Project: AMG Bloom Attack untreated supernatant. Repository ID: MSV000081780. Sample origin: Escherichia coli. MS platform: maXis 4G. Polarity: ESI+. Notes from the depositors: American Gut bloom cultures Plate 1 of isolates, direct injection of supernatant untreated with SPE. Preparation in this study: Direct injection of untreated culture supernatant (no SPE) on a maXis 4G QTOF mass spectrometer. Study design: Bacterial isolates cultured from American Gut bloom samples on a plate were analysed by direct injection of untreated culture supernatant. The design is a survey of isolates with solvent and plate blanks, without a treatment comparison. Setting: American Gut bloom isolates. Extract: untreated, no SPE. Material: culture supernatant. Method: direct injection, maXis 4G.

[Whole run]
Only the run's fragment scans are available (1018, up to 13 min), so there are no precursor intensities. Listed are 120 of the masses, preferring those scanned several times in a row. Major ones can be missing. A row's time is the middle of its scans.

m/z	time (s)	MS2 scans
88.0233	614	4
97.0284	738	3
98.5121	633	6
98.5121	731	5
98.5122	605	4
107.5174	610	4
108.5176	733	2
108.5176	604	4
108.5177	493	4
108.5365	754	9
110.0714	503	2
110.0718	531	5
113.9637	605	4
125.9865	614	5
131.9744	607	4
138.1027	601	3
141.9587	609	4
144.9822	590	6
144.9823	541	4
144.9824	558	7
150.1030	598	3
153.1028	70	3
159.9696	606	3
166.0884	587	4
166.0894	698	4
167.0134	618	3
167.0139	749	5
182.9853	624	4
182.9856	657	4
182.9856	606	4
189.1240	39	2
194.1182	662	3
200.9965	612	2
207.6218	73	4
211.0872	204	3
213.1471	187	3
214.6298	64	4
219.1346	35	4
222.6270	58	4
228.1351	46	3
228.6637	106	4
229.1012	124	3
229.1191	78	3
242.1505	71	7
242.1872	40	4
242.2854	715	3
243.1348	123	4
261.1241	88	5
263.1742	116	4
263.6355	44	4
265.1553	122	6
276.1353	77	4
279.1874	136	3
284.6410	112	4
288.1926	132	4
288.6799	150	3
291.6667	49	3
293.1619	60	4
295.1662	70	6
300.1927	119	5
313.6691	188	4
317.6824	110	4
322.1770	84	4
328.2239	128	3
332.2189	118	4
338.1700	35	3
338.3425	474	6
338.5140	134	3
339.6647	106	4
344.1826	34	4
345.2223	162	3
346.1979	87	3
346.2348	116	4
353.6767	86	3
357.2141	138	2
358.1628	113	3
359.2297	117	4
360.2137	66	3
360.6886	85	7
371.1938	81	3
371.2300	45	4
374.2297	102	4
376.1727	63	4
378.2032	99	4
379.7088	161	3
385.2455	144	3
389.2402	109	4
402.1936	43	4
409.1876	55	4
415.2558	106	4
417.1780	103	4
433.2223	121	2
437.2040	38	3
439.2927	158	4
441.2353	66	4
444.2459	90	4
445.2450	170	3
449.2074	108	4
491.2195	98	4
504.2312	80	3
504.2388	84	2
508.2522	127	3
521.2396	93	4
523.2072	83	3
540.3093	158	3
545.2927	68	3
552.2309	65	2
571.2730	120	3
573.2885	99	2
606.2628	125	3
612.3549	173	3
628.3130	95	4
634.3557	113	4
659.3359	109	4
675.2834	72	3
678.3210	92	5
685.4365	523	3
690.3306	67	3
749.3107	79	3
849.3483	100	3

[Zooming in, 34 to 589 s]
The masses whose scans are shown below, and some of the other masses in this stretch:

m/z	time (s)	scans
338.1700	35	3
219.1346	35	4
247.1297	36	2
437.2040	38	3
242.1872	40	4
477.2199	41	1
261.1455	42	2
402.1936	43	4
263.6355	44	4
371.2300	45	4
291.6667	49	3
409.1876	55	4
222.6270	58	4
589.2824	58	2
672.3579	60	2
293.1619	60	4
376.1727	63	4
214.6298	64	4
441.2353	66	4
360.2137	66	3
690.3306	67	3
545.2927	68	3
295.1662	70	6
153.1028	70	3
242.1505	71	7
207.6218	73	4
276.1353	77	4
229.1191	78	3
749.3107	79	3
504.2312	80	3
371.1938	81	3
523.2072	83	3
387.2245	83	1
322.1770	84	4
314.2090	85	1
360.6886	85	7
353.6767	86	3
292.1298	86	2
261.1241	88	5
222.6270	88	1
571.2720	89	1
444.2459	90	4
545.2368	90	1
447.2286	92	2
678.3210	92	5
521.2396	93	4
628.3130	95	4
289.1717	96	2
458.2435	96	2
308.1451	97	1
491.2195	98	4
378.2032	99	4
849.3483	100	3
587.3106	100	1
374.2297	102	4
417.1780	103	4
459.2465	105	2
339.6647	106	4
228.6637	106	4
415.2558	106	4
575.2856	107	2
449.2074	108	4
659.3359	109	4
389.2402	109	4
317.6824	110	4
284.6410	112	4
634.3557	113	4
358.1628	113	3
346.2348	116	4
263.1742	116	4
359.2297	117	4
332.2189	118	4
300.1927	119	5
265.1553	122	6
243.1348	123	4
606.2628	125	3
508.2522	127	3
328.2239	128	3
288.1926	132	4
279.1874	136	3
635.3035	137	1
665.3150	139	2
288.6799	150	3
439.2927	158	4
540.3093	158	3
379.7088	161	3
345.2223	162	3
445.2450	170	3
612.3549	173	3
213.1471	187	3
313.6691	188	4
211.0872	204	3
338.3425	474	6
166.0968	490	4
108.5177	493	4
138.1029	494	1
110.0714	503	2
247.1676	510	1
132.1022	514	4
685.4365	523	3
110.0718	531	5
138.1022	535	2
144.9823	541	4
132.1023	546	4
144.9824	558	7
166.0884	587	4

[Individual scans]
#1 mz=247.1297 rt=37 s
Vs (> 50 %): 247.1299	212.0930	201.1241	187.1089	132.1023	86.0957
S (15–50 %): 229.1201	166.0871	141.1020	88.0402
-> The ion is C10H19N2O5+. Possibly formed in the source. Estimated probability 1.00.
Fragment ions:
- 247.1299: precursor
- 229.1201: C10H17N2O4+ loss of H2O
- 212.0930: C10H14NO4+ loss of H2O + NH3
- 201.1241: C9H17N2O3+ loss of CH2O2
- 187.1089: C8H15N2O3+ loss of C2H4O2
- 166.0871: C9H12NO2+
- 141.1020: C7H13N2O+
- 132.1023: C6H14NO2+
- 88.0402: C3H6NO2+
- 86.0957: C5H12N+

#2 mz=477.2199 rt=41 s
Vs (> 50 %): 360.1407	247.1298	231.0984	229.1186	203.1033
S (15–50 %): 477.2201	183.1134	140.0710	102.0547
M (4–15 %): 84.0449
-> C19H33N4O10+; most likely C19H32N4O10 as [M+H]+. No structure assigned. Estimated probability 0.96.
Fragment ions:
- 477.2201: precursor
- 360.1407: C14H22N3O8+
- 247.1298: C10H19N2O5+
- 231.0984: C9H15N2O5+
- 229.1186: C10H17N2O4+
- 203.1033: C8H15N2O4+
- 183.1134: C9H15N2O2+
- 140.0710: C7H10NO2+
- 102.0547: C4H8NO2+
- 84.0449: C4H6NO+
Structure candidates for C19H32N4O10 [M+H]+, most likely first:
- CC(C)C(NC(=O)C(CCC(=O)O)NC(=O)C(CCC(=O)O)NC(=O)C(N)C(C)O)C(=O)O (in silico) (0.16)
- other (0.84)

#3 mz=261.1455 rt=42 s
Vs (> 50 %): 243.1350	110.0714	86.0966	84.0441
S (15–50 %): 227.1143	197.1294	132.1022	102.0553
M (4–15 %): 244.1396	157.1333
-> C11H21N2O5+; most likely C11H20N2O5 as [M+H]+. No structure assigned. Estimated probability 0.94.
Fragment ions:
- 243.1350: C11H19N2O4+ loss of H2O
- 227.1143: C11H17NO4+•
- 197.1294: C10H17N2O2+ loss of CH2O2 + H2O
- 157.1333: C8H17N2O+
- 132.1022: C6H14NO2+
- 102.0553: C4H8NO2+
- 86.0966: C5H12N+
- 84.0441: C4H6NO+
Structure candidates for C11H20N2O5 [M+H]+, most likely first:
- glutamylisoleucine, CCC(C)C(NC(=O)C(N)CCC(=O)O)C(=O)O (0.43)
- Glu-Leu, CC(C)CC(NC(=O)C(N)CCC(=O)O)C(=O)O (0.03)
- gamma-Glu-Ile, CCC(C)C(NC(=O)CCC(N)C(=O)O)C(=O)O (0.03)
- other (0.51)

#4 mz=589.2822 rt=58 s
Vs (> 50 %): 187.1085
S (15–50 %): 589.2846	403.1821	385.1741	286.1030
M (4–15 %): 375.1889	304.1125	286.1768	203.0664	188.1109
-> C24H41N6O11+; most likely C24H40N6O11 as [M+H]+. No structure assigned. Estimated probability 0.90.
Fragment ions:
- 589.2846: precursor
- 403.1821: C16H27N4O8+
- 286.1768: C13H24N3O4+
- 286.1030: C11H16N3O6+
- 203.0664: C7H11N2O5+
- 187.1085: C8H15N2O3+
Structure candidates for C24H40N6O11 [M+H]+, most likely first:
- CC(NC(=O)C1CCCN1C(=O)C(NC(=O)C(NC(=O)C(CC(=O)O)NC(=O)C(N)CO)C(C)O)C(C)C)C(=O)O (in silico) (0.11)
- other (0.89)

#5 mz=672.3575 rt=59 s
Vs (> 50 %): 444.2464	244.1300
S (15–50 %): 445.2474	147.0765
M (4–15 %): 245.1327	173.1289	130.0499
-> C29H50N7O11+; most likely C29H49N7O11 as [M+H]+. No structure assigned. Estimated probability 0.90.
Fragment ions:
- 173.1289: C8H17N2O2+
- 147.0765: C5H11N2O3+
- 130.0499: C5H8NO3+

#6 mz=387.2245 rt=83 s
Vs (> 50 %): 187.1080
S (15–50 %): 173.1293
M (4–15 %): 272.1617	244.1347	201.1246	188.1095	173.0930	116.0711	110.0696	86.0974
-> Tentative formulas, best first: C17H31N4O6+ 0.50. If right, neutral C17H30N4O6, [M+H]+. Assuming C17H31N4O6+: fragment formulas: 272.1617 C12H22N3O4+, 244.1347 C15H18NO2+, 201.1246 C9H17N2O3+, 187.1080 C8H15N2O3+, 173.1293 C8H17N2O2+, 173.0930 C7H13N2O3+, 116.0711 C5H10NO2+, 86.0974 C5H12N+. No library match.

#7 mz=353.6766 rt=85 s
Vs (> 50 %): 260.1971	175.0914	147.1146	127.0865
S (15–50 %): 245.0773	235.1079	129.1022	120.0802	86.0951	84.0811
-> Fragments with one fitting formula: 120.0802 C8H10N+, 84.0811 C5H10N+. Formula: undetermined. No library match.

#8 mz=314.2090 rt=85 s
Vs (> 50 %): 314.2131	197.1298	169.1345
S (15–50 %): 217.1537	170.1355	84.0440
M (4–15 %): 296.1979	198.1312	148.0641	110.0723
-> Tentative formulas, best first: C15H28N3O4+ 0.76. If right, neutral C15H27N3O4, [M+H]+. Assuming C15H28N3O4+: fragment formulas: 296.1979 C15H26N3O3+, 217.1537 C10H21N2O3+, 197.1298 C10H17N2O2+, 169.1345 C9H17N2O+, 110.0723 C5H8N3+, 84.0440 C4H6NO+. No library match.

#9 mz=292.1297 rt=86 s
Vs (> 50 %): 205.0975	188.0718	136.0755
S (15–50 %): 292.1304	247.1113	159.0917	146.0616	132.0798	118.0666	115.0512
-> Likely NC(CO)C(=O)NC(Cc1c[nH]c2ccccc12)C(=O)O or a close isomer (C14H17N3O4, [M+H]+). Estimated probability 0.73.
Fragment ions:
- 292.1304: precursor
- 205.0975: C11H13N2O2+ loss of C3H5NO2
- 188.0718: C11H10NO2+
- 159.0917: C10H11N2+
- 136.0755: C8H10NO+
- 115.0512: C4H7N2O2+

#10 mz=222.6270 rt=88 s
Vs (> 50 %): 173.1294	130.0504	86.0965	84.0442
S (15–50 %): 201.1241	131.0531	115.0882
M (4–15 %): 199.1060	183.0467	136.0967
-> Formula: undetermined. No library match.

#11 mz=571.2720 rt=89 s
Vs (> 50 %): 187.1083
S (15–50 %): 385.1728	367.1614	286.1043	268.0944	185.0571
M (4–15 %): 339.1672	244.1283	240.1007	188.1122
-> C24H39N6O10+; most likely C24H38N6O10 as [M+H]+. No structure assigned. Estimated probability 0.80.
Fragment ions:
- 385.1728: C16H25N4O7+
- 286.1043: C11H16N3O6+
- 187.1083: C8H15N2O3+

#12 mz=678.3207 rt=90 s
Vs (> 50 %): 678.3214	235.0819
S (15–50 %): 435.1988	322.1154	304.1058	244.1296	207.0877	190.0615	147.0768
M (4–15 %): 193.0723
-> C29H44N9O10+; most likely C29H43N9O10 as [M+H]+. No structure assigned. Estimated probability 0.72.
Fragment ions:
- 678.3214: precursor
- 193.0723: C8H9N4O2+
- 190.0615: C9H8N3O2+
- 147.0768: C5H11N2O3+

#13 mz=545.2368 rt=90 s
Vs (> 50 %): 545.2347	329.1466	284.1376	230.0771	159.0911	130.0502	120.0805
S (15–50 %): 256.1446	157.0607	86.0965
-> Tentative composition C25H33N6O8+. Estimated probability 0.59.
Fragment ions:
- 545.2347: precursor
- 329.1466: C13H21N4O6+
- 256.1446: C15H18N3O+
- 230.0771: C8H12N3O5+
- 159.0911: C10H11N2+
- 157.0607: C6H9N2O3+
- 130.0502: C5H8NO3+
- 120.0805: C8H10N+
- 86.0965: C5H12N+

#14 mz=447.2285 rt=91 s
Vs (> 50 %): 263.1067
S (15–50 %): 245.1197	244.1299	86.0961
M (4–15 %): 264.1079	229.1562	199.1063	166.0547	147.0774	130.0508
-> Tentative composition C19H35N4O6S+. Estimated probability 0.63.
Fragment ions:
- 263.1067: C10H19N2O4S+
- 244.1299: C10H18N3O4+
- 229.1562: C11H21N2O3+
- 147.0774: C5H11N2O3+
- 130.0508: C5H8NO3+
- 86.0961: C5H12N+

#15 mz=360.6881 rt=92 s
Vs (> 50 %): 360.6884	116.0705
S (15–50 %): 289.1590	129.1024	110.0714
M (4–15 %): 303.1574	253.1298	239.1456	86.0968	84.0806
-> Fragments with one fitting formula: 116.0705 C5H10NO2+, 86.0968 C5H12N+, 84.0806 C5H10N+. Formula: undetermined. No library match.

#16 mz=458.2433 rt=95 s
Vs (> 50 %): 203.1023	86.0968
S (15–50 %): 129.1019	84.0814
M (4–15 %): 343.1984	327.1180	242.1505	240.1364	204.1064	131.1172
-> Fragments with one fitting formula: 86.0968 C5H12N+, 84.0814 C5H10N+. Formula: undetermined. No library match.

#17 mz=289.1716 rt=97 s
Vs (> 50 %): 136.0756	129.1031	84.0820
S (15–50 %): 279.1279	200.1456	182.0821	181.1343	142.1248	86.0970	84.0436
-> Fragments with one fitting formula: 129.1031 C6H13N2O+, 86.0970 C5H12N+, 84.0820 C5H10N+. Formula: undetermined. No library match.

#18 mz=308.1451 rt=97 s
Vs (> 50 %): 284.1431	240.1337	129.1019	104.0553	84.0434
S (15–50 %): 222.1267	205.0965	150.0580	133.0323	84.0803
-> Fragments with one fitting formula: 84.0803 C5H10N+. Formula: undetermined. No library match.

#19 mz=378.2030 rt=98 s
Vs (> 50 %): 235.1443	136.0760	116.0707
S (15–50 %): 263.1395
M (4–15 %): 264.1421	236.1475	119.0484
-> Likely Tyr-Val-Pro, CC(C)C(NC(=O)C(N)Cc1ccc(O)cc1)C(=O)N1CCCC1C(=O)O or a close isomer (C19H27N3O5, [M+H]+). Estimated probability 0.78.
Fragment ions:
- 263.1395: C14H19N2O3+
- 235.1443: C13H19N2O2+
- 136.0760: C8H10NO+
- 116.0707: C5H10NO2+

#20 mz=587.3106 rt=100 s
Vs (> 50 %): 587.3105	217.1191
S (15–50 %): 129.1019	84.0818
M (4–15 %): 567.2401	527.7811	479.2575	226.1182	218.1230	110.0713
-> Fragments with one fitting formula: 84.0818 C5H10N+. Formula: undetermined. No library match.

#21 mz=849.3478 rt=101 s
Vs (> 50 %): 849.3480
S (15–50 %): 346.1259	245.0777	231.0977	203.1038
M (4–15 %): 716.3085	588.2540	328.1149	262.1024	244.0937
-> C33H53N8O18+; most likely C33H52N8O18 as [M+H]+. No structure assigned. Estimated probability 0.81.
Fragment ions:
- 849.3480: precursor
- 231.0977: C9H15N2O5+

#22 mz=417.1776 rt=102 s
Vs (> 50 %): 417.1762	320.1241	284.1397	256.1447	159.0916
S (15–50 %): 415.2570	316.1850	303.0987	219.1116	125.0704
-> Likely O=C(O)CC(NC(=O)C(Cc1c[nH]c2ccccc12)NC(=O)C1CCCN1)C(=O)O or a close isomer (C20H24N4O6, [M+H]+). Estimated probability 0.78.
Fragment ions:
- 417.1762: precursor
- 320.1241: C15H18N3O5+ loss of C5H7NO
- 303.0987: C15H15N2O5+
- 284.1397: C16H18N3O2+
- 256.1447: C15H18N3O+
- 159.0916: C10H11N2+
- 125.0704: C6H9N2O+

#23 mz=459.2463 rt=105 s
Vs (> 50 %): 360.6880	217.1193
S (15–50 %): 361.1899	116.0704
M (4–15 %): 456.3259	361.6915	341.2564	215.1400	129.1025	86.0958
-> C20H35N4O8+; most likely C20H34N4O8 as [M+H]+. No structure assigned. Estimated probability 0.78.
Fragment ions:
- 361.1899: C18H25N4O4+
- 341.2564: C17H33N4O3+
- 217.1193: C9H17N2O4+
- 215.1400: C10H19N2O3+
- 129.1025: C6H13N2O+
- 116.0704: C5H10NO2+
- 86.0958: C5H12N+
Structure candidates for C20H34N4O8 [M+H]+, most likely first:
- CCC(C)C(NC(=O)C(N)CCC(=O)O)C(=O)N1CCCC1C(=O)NC(C(=O)O)C(C)O (in silico) (0.09)
- CC(C)CC(NC(=O)C(N)CCC(=O)O)C(=O)N1CCCC1C(=O)NC(C(=O)O)C(C)O (in silico) (0.03)
- other (0.88)

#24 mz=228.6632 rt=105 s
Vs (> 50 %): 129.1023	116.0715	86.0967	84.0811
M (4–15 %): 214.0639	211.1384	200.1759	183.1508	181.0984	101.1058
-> Formula: undetermined. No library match.

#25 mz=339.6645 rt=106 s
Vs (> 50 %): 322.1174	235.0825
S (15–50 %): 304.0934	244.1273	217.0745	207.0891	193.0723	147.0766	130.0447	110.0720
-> Formula: undetermined. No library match.

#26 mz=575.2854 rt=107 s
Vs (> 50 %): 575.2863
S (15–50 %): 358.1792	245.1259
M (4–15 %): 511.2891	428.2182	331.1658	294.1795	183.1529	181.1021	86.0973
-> Tentatively NC(=O)CCC(NC(=O)C1CCCN1C(=O)C1CCCN1C(=O)C(N)Cc1ccccc1)C(=O)NC(CO)C(=O)O or a related isomer (C27H38N6O8, [M+H]+). A better scan would help confirm this. Estimated probability 0.69.
Fragment ions:
- 575.2863: precursor
- 428.2182: C23H30N3O5+
- 358.1792: C24H24NO2+
- 331.1658: C18H23N2O4+
- 181.1021: C14H13+
- 86.0973: C5H12N+

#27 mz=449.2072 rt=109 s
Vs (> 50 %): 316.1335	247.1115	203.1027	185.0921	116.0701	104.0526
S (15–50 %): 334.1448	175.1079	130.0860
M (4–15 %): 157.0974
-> Likely CSCCC(NC(=O)C(NC(=O)C(N)C(C)O)C(C)O)C(=O)N1CCCC1C(=O)O or a close isomer (C18H32N4O7S, [M+H]+). Estimated probability 0.78. Likely class: Carboxylic acids and derivatives.
Fragment ions:
- 334.1448: C13H24N3O5S+
- 316.1335: C13H22N3O4S+
- 247.1115: C10H19N2O3S+
- 203.1027: C8H15N2O4+
- 185.0921: C8H13N2O3+
- 175.1079: C7H15N2O3+
- 157.0974: C7H13N2O2+
- 130.0860: C6H12NO2+
- 116.0701: C5H10NO2+
- 104.0526: C4H10NS+

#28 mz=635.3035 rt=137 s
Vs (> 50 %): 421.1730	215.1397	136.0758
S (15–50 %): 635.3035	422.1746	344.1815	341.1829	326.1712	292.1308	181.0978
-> C29H43N6O10+; most likely C29H42N6O10 as [M+H]+. No structure assigned. Estimated probability 0.97.
Fragment ions:
- 635.3035: precursor
- 421.1730: C19H25N4O7+
- 344.1815: C15H26N3O6+
- 326.1712: C15H24N3O5+
- 292.1308: C14H18N3O4+
- 215.1397: C10H19N2O3+
- 181.0978: C9H13N2O2+
- 136.0758: C8H10NO+
Structure candidates for C29H42N6O10 [M+H]+, most likely first:
- CC(C)C(NC(=O)C1CCCN1C(=O)C(CCC(=O)O)NC(=O)C(CCC(N)=O)NC(=O)C(N)Cc1ccc(O)cc1)C(=O)O (in silico) (0.23)
- other (0.77)

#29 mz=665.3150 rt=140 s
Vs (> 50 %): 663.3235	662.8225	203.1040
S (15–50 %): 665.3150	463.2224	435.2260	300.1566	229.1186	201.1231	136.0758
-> C30H45N6O11+; most likely C30H44N6O11 as [M+H]+. No structure assigned. Estimated probability 0.93.
Fragment ions:
- 665.3150: precursor
- 300.1566: C13H22N3O5+
- 201.1231: C9H17N2O3+
- 136.0758: C8H10NO+

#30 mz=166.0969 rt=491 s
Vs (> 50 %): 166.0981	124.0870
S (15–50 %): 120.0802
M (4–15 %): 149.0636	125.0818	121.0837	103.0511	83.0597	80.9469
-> C8H12N3O+; most likely C8H11N3O as [M+H]+. No structure assigned. A better scan would help confirm this. Estimated probability 0.82.
Fragment ions:
- 166.0981: precursor
- 124.0870: C6H10N3+ loss of C2H2O
- 83.0597: C4H7N2+ loss of C4H5NO
Structure candidates for C8H11N3O [M+H]+, most likely first:
- N-(2,5-dimethylpyrimidin-4-yl)acetamide, CC(=O)Nc1nc(C)ncc1C (in silico) (0.07)
- N-(4,6-dimethylpyrimidin-2-yl)acetamide, CC(=O)Nc1nc(C)cc(C)n1 (0.03)
- other (0.90)

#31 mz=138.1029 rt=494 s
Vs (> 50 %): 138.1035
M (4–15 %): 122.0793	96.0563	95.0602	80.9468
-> C7H12N3+; most likely C7H11N3 as [M+H]+. No structure assigned. Estimated probability 0.98.
Fragment ions:
- 138.1035: precursor
- 96.0563: C4H6N3+ loss of C3H6
- 95.0602: C5H7N2+ loss of C2H5N
Structure candidates for C7H11N3 [M+H]+, most likely first:
- Isaxonine, CC(C)Nc1ncccn1 (0.39)
- 2-prop-2-enyl-2H-pyrimidin-1-amine, C=CCC1N=CC=CN1N (0.14)
- 4-methyl-4,5,6,7-tetrahydro-1H-pyrazolo[5,4-b]pyridine, CC1CCNc2[nH]ncc21 (0.06)
- other (0.41)

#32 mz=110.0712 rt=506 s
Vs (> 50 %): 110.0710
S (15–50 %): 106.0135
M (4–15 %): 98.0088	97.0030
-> Tentative composition C5H8N3+. A better scan would help confirm this.

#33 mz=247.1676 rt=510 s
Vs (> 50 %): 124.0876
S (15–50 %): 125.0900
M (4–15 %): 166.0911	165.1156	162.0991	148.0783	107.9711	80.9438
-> The ion is C12H19N6+. A better scan would help confirm this. Estimated probability 0.92.
Fragment ions:
- 124.0876: C6H10N3+

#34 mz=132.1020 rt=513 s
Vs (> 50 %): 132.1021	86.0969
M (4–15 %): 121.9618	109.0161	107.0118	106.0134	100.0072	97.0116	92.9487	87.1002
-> Tentatively Leucine, CC(C)CC(N)C(=O)O or a related isomer (C6H13NO2, [M+H]+). Estimated probability 0.50. Likely class: Carboxylic acids and derivatives.
Fragment ions:
- 132.1021: precursor
- 86.0969: C5H12N+ loss of CH2O2

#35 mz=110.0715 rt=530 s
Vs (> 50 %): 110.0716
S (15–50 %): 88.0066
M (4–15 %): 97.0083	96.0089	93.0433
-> C5H8N3+; most likely C5H7N3 as [M+H]+. No structure assigned.

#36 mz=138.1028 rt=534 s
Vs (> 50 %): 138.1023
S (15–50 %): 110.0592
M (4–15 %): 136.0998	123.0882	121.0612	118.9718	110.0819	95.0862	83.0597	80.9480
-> Tentative composition C7H12N3+. A better scan would help confirm this.

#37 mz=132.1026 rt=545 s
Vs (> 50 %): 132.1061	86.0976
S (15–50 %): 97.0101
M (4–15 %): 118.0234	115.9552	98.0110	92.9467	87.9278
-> Precursor loses CH2O2 to 86.0976. Fragments with one fitting formula: 86.0976 C5H12N+. Tentative formulas, best first: C6H14NO2+ 0.43. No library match.

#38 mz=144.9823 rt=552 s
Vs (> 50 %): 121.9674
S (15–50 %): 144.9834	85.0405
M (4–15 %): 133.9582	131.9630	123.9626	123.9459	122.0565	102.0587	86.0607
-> Reads as inorganic or metal-containing ion. Estimated probability 0.80.

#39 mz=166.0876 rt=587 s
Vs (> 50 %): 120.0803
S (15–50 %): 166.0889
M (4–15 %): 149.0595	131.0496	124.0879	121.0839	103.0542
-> Neutral formula C9H11NO2 ([M+H]+); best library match Phenylalanine, SMILES NC(Cc1ccccc1)C(=O)O.
Fragment ions:
- 149.0595: C9H9O2+ loss of NH3
- 131.0496: C9H7O+ loss of H2O + NH3
- 120.0803: C8H10N+ loss of CH2O2
- 103.0542: C8H7+ loss of CH5NO2

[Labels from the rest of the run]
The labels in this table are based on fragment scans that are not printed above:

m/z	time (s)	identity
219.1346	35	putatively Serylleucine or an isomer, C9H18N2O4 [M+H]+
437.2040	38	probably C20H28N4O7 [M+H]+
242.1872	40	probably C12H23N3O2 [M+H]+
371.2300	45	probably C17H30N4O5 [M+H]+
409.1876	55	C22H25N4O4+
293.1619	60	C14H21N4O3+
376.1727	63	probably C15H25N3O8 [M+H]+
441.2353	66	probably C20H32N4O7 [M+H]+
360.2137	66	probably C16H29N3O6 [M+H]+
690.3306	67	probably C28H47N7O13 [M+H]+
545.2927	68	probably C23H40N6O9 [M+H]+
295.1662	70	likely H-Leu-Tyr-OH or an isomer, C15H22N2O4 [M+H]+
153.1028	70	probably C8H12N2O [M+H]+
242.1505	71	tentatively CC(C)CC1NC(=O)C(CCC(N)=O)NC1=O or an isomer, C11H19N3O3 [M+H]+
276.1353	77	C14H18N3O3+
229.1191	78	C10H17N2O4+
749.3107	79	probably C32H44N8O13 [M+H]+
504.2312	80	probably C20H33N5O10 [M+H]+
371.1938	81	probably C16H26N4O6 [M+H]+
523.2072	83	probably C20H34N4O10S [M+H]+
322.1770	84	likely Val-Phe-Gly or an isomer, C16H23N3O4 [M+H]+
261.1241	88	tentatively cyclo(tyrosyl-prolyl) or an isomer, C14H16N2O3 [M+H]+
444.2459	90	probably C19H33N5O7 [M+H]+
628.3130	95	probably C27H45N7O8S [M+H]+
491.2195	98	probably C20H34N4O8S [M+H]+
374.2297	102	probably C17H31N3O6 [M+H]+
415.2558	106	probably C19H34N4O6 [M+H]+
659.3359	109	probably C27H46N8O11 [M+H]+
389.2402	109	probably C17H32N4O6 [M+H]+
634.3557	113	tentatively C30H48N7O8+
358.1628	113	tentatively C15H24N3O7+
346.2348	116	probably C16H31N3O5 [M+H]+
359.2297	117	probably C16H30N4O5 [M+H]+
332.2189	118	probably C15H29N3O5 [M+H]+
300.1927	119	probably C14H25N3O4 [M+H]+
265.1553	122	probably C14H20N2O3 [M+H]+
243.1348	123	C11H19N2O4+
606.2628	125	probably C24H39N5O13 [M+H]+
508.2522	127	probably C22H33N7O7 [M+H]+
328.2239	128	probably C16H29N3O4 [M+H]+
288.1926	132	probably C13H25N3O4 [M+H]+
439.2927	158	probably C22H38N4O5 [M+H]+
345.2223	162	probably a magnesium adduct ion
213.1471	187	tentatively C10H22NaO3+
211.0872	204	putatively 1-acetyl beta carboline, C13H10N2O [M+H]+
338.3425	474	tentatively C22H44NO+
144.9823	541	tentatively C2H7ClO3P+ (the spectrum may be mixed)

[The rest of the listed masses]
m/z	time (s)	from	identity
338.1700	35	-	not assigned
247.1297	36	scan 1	C10H19N2O5+
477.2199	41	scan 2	probably C19H32N4O10 [M+H]+
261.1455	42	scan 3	probably C11H20N2O5 [M+H]+
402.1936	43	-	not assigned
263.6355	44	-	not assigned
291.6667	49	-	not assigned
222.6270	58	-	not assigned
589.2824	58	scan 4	probably C24H40N6O11 [M+H]+
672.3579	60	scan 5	probably C29H49N7O11 [M+H]+
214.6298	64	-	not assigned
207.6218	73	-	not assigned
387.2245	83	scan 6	not assigned
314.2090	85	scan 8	not assigned
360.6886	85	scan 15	not assigned
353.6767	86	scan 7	not assigned
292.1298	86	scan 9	likely NC(CO)C(=O)NC(Cc1c[nH]c2ccccc12)C(=O)O or an isomer, C14H17N3O4 [M+H]+
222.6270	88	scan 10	not assigned
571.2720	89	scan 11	probably C24H38N6O10 [M+H]+
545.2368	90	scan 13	tentatively C25H33N6O8+
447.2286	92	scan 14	tentatively C19H35N4O6S+
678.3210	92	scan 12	probably C29H43N9O10 [M+H]+
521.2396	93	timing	probably [2M+H]+ of the molecule that gives 261.1241 (tentatively cyclo(tyrosyl-prolyl) or an isomer)
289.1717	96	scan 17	not assigned
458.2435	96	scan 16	not assigned
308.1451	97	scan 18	not assigned
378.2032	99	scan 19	likely Tyr-Val-Pro or an isomer, C19H27N3O5 [M+H]+
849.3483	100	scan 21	probably C33H52N8O18 [M+H]+
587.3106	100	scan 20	not assigned
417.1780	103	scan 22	likely O=C(O)CC(NC(=O)C(Cc1c[nH]c2ccccc12)NC(=O)C1CCCN1)C(=O)O or an isomer, C20H24N4O6 [M+H]+
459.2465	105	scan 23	probably C20H34N4O8 [M+H]+
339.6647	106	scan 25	not assigned
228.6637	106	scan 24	not assigned
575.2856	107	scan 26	tentatively NC(=O)CCC(NC(=O)C1CCCN1C(=O)C1CCCN1C(=O)C(N)Cc1ccccc1)C(=O)NC(CO)C(=O)O or an isomer, C27H38N6O8 [M+H]+
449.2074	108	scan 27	likely CSCCC(NC(=O)C(NC(=O)C(N)C(C)O)C(C)O)C(=O)N1CCCC1C(=O)O or an isomer, C18H32N4O7S [M+H]+
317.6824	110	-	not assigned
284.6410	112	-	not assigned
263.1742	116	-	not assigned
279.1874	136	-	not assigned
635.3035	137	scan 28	probably C29H42N6O10 [M+H]+
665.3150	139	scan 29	probably C30H44N6O11 [M+H]+
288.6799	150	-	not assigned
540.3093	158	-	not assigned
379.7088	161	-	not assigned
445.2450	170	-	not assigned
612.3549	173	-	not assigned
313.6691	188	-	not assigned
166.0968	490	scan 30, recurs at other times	probably C8H11N3O [M+H]+ (perhaps background, or a peak's tail)
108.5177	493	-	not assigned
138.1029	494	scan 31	probably C7H11N3 [M+H]+
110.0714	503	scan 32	tentatively C5H8N3+
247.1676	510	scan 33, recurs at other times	probably C12H19N6+ (perhaps background, or a peak's tail)
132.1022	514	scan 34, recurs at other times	tentatively Leucine or an isomer, C6H13NO2 [M+H]+ (perhaps background, or a peak's tail)
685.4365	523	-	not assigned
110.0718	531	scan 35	probably C5H7N3 [M+H]+
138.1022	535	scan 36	tentatively C7H12N3+
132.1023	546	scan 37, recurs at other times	not assigned (perhaps background, or a peak's tail)
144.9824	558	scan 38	probably an inorganic or metal-containing ion
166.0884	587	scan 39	putatively Phenylalanine, C9H11NO2 [M+H]+

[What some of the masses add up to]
- At 88 s, 2 masses probably come from one molecule, tentatively cyclo(tyrosyl-prolyl) or an isomer (C14H16N2O3): 261.1241 [M+H]+ and 521.2396 [2M+H]+.